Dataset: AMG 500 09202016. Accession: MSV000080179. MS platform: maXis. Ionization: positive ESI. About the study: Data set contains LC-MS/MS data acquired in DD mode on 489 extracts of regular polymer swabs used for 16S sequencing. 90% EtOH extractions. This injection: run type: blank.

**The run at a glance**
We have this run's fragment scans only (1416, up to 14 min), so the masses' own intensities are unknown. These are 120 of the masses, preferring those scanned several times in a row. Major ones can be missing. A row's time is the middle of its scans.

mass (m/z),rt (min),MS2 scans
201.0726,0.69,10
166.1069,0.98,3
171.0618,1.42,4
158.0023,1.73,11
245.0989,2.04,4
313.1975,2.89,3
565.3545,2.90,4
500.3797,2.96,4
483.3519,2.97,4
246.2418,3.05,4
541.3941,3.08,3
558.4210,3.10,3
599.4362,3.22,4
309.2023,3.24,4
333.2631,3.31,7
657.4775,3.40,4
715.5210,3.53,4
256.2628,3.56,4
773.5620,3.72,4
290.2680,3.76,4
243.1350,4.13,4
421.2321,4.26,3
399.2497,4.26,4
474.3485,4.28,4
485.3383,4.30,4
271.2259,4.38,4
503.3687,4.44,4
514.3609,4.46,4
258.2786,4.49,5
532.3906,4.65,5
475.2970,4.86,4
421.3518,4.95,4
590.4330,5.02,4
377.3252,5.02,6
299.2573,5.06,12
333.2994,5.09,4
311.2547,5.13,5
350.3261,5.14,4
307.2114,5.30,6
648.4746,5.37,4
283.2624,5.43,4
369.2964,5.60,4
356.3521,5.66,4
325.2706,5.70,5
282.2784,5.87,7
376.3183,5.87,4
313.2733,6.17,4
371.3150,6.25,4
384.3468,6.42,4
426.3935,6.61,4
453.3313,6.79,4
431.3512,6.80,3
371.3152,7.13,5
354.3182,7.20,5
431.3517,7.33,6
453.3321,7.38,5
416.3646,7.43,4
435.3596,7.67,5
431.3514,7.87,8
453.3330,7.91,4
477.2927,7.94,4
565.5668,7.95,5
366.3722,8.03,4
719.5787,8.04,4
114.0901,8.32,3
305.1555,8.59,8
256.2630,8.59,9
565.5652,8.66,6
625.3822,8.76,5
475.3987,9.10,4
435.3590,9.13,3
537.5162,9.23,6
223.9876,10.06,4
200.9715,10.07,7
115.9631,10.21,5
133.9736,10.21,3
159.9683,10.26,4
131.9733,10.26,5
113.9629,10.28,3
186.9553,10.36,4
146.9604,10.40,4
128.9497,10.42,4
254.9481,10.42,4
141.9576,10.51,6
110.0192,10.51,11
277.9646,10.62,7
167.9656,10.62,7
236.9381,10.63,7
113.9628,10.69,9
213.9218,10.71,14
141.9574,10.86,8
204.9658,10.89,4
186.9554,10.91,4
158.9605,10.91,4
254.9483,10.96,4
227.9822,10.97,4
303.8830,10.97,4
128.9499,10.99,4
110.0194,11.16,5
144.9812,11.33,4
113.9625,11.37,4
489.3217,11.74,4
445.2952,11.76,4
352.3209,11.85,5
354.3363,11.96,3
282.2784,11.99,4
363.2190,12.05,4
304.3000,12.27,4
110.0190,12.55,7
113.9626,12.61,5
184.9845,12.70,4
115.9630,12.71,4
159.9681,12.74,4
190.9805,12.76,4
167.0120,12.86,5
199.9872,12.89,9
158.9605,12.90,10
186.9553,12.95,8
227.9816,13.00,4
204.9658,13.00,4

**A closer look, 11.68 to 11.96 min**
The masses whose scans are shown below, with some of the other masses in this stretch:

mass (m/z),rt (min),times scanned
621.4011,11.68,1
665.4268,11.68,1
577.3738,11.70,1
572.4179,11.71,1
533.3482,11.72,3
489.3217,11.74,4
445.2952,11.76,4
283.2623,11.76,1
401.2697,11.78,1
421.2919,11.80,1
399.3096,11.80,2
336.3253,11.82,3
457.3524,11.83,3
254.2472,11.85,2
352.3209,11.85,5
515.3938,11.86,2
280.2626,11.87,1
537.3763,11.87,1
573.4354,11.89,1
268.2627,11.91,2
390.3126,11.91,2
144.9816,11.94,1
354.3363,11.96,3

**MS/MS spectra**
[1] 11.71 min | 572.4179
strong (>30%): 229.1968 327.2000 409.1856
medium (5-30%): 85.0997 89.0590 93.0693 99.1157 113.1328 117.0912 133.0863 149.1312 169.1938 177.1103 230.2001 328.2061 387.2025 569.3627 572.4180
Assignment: Low-mass fragments fit 169.1938 C12H25+, 133.0863 C6H13O3+, 117.0912 C6H13O2+, 113.1328 C8H17+, 99.1157 C7H15+, 93.0693 C7H9+, 89.0590 C4H9O2+.

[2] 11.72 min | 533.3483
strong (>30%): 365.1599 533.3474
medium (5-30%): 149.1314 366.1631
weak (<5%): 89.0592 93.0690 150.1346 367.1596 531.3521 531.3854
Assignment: Candidate ion formulas, none certain: C31H49O7+, score 0.49.

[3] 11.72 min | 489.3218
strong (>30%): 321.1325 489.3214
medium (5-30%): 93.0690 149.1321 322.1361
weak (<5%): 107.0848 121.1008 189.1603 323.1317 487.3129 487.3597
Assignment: Low-mass fragments fit 149.1321 C11H17+, 93.0690 C7H9+.

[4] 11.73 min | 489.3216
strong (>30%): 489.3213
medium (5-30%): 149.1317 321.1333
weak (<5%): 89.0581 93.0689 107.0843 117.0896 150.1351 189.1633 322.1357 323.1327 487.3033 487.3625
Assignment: Candidate ion formulas, none certain: C29H45O6+, score 0.69. If right, neutral C29H44O6, [M+H]+. Assuming C29H45O6+: assigned ions: 321.1333 C17H21O6+, 189.1633 C14H21+, 149.1317 C11H17+, 93.0689 C7H9+.

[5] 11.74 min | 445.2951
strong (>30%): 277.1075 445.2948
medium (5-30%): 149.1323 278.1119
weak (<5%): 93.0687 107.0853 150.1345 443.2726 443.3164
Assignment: Candidate ion formulas, none certain: C27H41O5+, score 0.58. If right, neutral C27H40O5, [M+H]+. Assuming C27H41O5+: fragments: 277.1075 C15H17O5+, 149.1323 C11H17+, 93.0687 C7H9+.

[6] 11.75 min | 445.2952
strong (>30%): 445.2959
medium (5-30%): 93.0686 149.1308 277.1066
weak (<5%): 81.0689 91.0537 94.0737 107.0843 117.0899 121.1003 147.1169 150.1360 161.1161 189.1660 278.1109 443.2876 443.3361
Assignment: Low-mass fragments fit 147.1169 C11H15+, 121.1003 C9H13+.

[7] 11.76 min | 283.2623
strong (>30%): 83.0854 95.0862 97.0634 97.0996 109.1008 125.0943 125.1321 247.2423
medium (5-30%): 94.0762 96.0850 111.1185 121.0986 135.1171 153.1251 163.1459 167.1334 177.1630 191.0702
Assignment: The ion is C18H35O2+.

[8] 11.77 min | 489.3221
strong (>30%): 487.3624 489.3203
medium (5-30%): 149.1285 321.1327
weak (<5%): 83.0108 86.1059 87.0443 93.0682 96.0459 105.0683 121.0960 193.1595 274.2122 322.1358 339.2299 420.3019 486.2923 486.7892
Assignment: Low-mass fragments fit 121.0960 C4H13N2O2+, 87.0443 C4H7O2+.

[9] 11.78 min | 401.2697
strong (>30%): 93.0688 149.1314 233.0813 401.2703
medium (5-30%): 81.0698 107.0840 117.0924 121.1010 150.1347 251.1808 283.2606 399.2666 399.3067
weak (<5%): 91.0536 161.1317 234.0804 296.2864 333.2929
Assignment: Ion formula probably C25H37O4+. Confidence 0.63.
Peak assignments:
- m/z 401.2703 C25H37O4+ (precursor)
- m/z 233.0813 C13H13O4+
- m/z 161.1317 C12H17+
- m/z 149.1314 C11H17+
- m/z 121.1010 C9H13+
- m/z 93.0688 C7H9+
- m/z 91.0536 C7H7+
- m/z 81.0698 C6H9+

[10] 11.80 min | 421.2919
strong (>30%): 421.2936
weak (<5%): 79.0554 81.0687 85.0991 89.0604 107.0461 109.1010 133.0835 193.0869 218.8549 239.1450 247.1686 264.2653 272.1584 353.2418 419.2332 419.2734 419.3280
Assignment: Low-mass fragments fit 109.1010 C8H13+, 89.0604 C4H9O2+.

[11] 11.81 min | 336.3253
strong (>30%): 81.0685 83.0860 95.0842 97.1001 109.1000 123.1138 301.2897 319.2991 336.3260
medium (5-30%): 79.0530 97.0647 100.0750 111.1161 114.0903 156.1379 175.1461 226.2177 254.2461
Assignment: A weak lead: FA 22:2 amide, C22H41NO, [M+H]+. Confidence 0.73.
Peak assignments:
- m/z 336.3260 C22H42NO+ (precursor)
- m/z 319.2991 C22H39O+
- m/z 301.2897 C22H37+
- m/z 254.2461 C16H32NO+
- m/z 226.2177 C14H28NO+
- m/z 156.1379 C9H18NO+
- m/z 114.0903 C6H12NO+
- m/z 111.1161 C8H15+
- m/z 109.1000 C8H13+
- m/z 100.0750 C5H10NO+
- m/z 97.1001 C7H13+
- m/z 97.0647 C6H9O+
- m/z 83.0860 C6H11+

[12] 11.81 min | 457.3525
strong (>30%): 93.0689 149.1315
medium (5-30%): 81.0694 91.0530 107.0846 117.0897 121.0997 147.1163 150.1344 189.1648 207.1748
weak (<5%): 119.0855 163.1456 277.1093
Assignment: Low-mass fragments fit 149.1315 C11H17+, 147.1163 C11H15+, 107.0846 C8H11+, 81.0694 C6H9+.

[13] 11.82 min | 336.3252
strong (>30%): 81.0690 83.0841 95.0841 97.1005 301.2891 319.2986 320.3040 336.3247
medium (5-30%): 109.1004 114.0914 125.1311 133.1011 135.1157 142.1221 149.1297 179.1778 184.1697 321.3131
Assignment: C22H42NO+; most likely C22H41NO as [M+H]+. No structure assigned. Confidence 0.89.
Peak assignments:
- m/z 336.3247 C22H42NO+ (precursor)
- m/z 319.2986 C22H39O+
- m/z 301.2891 C22H37+
- m/z 184.1697 C11H22NO+
- m/z 142.1221 C8H16NO+
- m/z 135.1157 C10H15+
- m/z 133.1011 C10H13+
- m/z 114.0914 C6H12NO+
- m/z 109.1004 C8H13+
- m/z 97.1005 C7H13+
- m/z 81.0690 C6H9+

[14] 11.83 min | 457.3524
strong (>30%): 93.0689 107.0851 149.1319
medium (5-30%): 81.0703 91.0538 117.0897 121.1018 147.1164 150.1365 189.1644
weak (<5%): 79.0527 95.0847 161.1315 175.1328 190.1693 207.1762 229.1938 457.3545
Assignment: Candidate ion formulas, none certain: C26H49O6+, score 0.71. If right, neutral C26H48O6, [M+H]+. Assuming C26H49O6+: fragment formulas: 189.1644 C14H21+, 175.1328 C9H19O3+, 149.1319 C11H17+, 147.1164 C11H15+, 121.1018 C9H13+, 107.0851 C8H11+, 93.0689 C7H9+, 91.0538 C7H7+, 81.0703 C6H9+.

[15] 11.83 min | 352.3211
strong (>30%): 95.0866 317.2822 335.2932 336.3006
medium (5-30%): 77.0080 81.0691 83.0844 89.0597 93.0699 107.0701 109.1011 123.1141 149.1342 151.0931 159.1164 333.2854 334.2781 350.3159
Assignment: The ion is C22H42NO2+. Confidence 0.93.
Peak assignments:
- m/z 335.2932 C22H39O2+
- m/z 317.2822 C22H37O+
- m/z 159.1164 C12H15+
- m/z 109.1011 C8H13+
- m/z 93.0699 C7H9+
- m/z 83.0844 C6H11+
- m/z 81.0691 C6H9+

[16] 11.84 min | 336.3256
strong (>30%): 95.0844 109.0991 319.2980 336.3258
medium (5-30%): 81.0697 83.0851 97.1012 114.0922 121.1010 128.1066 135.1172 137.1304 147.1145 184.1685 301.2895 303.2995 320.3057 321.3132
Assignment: A weak lead: FA 22:2 amide, C22H41NO, [M+H]+. Confidence 0.82.
Peak assignments:
- m/z 336.3258 C22H42NO+ (precursor)
- m/z 319.2980 C22H39O+
- m/z 301.2895 C22H37+
- m/z 184.1685 C11H22NO+
- m/z 135.1172 C10H15+
- m/z 128.1066 C7H14NO+
- m/z 121.1010 C9H13+
- m/z 114.0922 C6H12NO+
- m/z 97.1012 C7H13+
- m/z 95.0844 C7H11+
- m/z 83.0851 C6H11+
- m/z 81.0697 C6H9+

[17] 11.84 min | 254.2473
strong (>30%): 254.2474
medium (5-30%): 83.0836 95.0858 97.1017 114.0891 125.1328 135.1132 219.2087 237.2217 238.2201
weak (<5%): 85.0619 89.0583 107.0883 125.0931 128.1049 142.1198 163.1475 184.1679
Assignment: The ion is C16H32NO+.

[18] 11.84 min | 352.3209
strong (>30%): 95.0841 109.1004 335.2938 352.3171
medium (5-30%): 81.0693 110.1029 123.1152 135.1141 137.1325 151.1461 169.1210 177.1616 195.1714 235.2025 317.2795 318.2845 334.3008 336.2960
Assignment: The ion is C22H42NO2+. Confidence 0.98.
Peak assignments:
- m/z 352.3171 C22H42NO2+ (precursor)
- m/z 335.2938 C22H39O2+
- m/z 169.1210 C10H17O2+
- m/z 137.1325 C10H17+
- m/z 109.1004 C8H13+
- m/z 81.0693 C6H9+

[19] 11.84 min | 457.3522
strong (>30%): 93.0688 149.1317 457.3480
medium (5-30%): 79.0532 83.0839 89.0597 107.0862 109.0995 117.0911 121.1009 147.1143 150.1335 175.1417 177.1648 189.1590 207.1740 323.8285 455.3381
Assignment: Low-mass fragments fit 149.1317 C11H17+, 121.1009 C9H13+, 107.0862 C8H11+, 89.0597 C4H9O2+.

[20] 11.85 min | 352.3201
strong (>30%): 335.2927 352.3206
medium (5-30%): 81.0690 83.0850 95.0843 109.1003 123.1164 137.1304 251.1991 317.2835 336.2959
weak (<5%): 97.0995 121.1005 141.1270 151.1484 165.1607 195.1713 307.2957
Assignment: The ion is C22H42NO2+. Confidence 0.99.
Peak assignments:
- m/z 352.3206 C22H42NO2+ (precursor)
- m/z 335.2927 C22H39O2+
- m/z 317.2835 C22H37O+
- m/z 251.1991 C16H27O2+
- m/z 151.1484 C11H19+
- m/z 141.1270 C9H17O+
- m/z 123.1164 C9H15+
- m/z 109.1003 C8H13+
- m/z 83.0850 C6H11+
- m/z 81.0690 C6H9+

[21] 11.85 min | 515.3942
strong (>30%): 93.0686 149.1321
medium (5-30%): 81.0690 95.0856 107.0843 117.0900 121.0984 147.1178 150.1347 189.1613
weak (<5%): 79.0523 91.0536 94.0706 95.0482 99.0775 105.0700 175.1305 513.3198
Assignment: Low-mass fragments fit 149.1321 C11H17+, 95.0856 C7H11+.

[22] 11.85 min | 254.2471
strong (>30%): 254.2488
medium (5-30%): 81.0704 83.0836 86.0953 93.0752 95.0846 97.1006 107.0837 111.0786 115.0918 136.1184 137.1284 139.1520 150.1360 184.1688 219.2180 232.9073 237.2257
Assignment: The ion is C16H32NO+.

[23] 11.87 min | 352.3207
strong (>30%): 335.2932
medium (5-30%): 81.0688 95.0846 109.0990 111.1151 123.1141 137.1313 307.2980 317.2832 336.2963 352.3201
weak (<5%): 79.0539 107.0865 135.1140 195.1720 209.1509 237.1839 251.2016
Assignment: The ion is C22H42NO2+. Confidence 0.99.
Peak assignments:
- m/z 352.3201 C22H42NO2+ (precursor)
- m/z 335.2932 C22H39O2+
- m/z 317.2832 C22H37O+
- m/z 307.2980 C21H39O+
- m/z 251.2016 C16H27O2+
- m/z 237.1839 C15H25O2+
- m/z 137.1313 C10H17+
- m/z 95.0846 C7H11+
- m/z 81.0688 C6H9+
- m/z 79.0539 C6H7+

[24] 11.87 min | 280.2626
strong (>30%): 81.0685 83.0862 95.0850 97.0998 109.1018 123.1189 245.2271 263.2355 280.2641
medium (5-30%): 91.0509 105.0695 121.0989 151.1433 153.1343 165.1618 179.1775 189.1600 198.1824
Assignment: The ion is C18H34NO+.

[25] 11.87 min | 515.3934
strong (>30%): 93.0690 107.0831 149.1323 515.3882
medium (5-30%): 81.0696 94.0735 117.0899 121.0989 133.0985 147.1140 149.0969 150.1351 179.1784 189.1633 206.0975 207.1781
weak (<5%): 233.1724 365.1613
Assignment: Low-mass fragments fit 149.1323 C11H17+, 149.0969 C10H13O+, 81.0696 C6H9+.

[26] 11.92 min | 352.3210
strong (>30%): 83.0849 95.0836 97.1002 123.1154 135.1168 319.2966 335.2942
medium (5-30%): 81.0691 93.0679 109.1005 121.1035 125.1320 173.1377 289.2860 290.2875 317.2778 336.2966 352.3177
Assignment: The ion is C22H42NO2+. This scan alone may not settle the call.

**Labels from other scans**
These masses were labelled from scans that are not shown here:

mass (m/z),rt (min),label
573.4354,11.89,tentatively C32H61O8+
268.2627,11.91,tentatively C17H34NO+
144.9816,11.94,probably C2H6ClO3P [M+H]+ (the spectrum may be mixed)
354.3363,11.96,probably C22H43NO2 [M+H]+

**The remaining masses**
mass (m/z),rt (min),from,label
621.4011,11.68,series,"likely a PEG-type polymer or detergent, in a series with steps of C2H4O"
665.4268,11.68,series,"likely a PEG-type polymer or detergent, in a series with steps of C2H4O"
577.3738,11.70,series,"likely a PEG-type polymer or detergent, in a series with steps of C2H4O"
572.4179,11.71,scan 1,unlabelled
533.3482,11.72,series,"likely a PEG-type polymer or detergent, in a series with steps of C2H4O"
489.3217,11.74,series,"likely a PEG-type polymer or detergent, in a series with steps of C2H4O"
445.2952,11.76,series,"likely a PEG-type polymer or detergent, in a series with steps of C2H4O"
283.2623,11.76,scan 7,probably C18H35O2+
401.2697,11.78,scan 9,"tentatively C25H37O4+, in a PEG-type series, so probably a contaminant"
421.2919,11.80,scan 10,unlabelled
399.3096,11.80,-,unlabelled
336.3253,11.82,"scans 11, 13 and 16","tentatively FA 22:2 amide, C22H41NO [M+H]+, usually a lab contaminant"
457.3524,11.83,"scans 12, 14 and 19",unlabelled
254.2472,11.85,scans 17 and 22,probably C16H32NO+
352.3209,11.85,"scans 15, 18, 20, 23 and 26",C22H42NO2+
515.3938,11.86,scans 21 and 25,unlabelled
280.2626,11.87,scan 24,probably C18H34NO+
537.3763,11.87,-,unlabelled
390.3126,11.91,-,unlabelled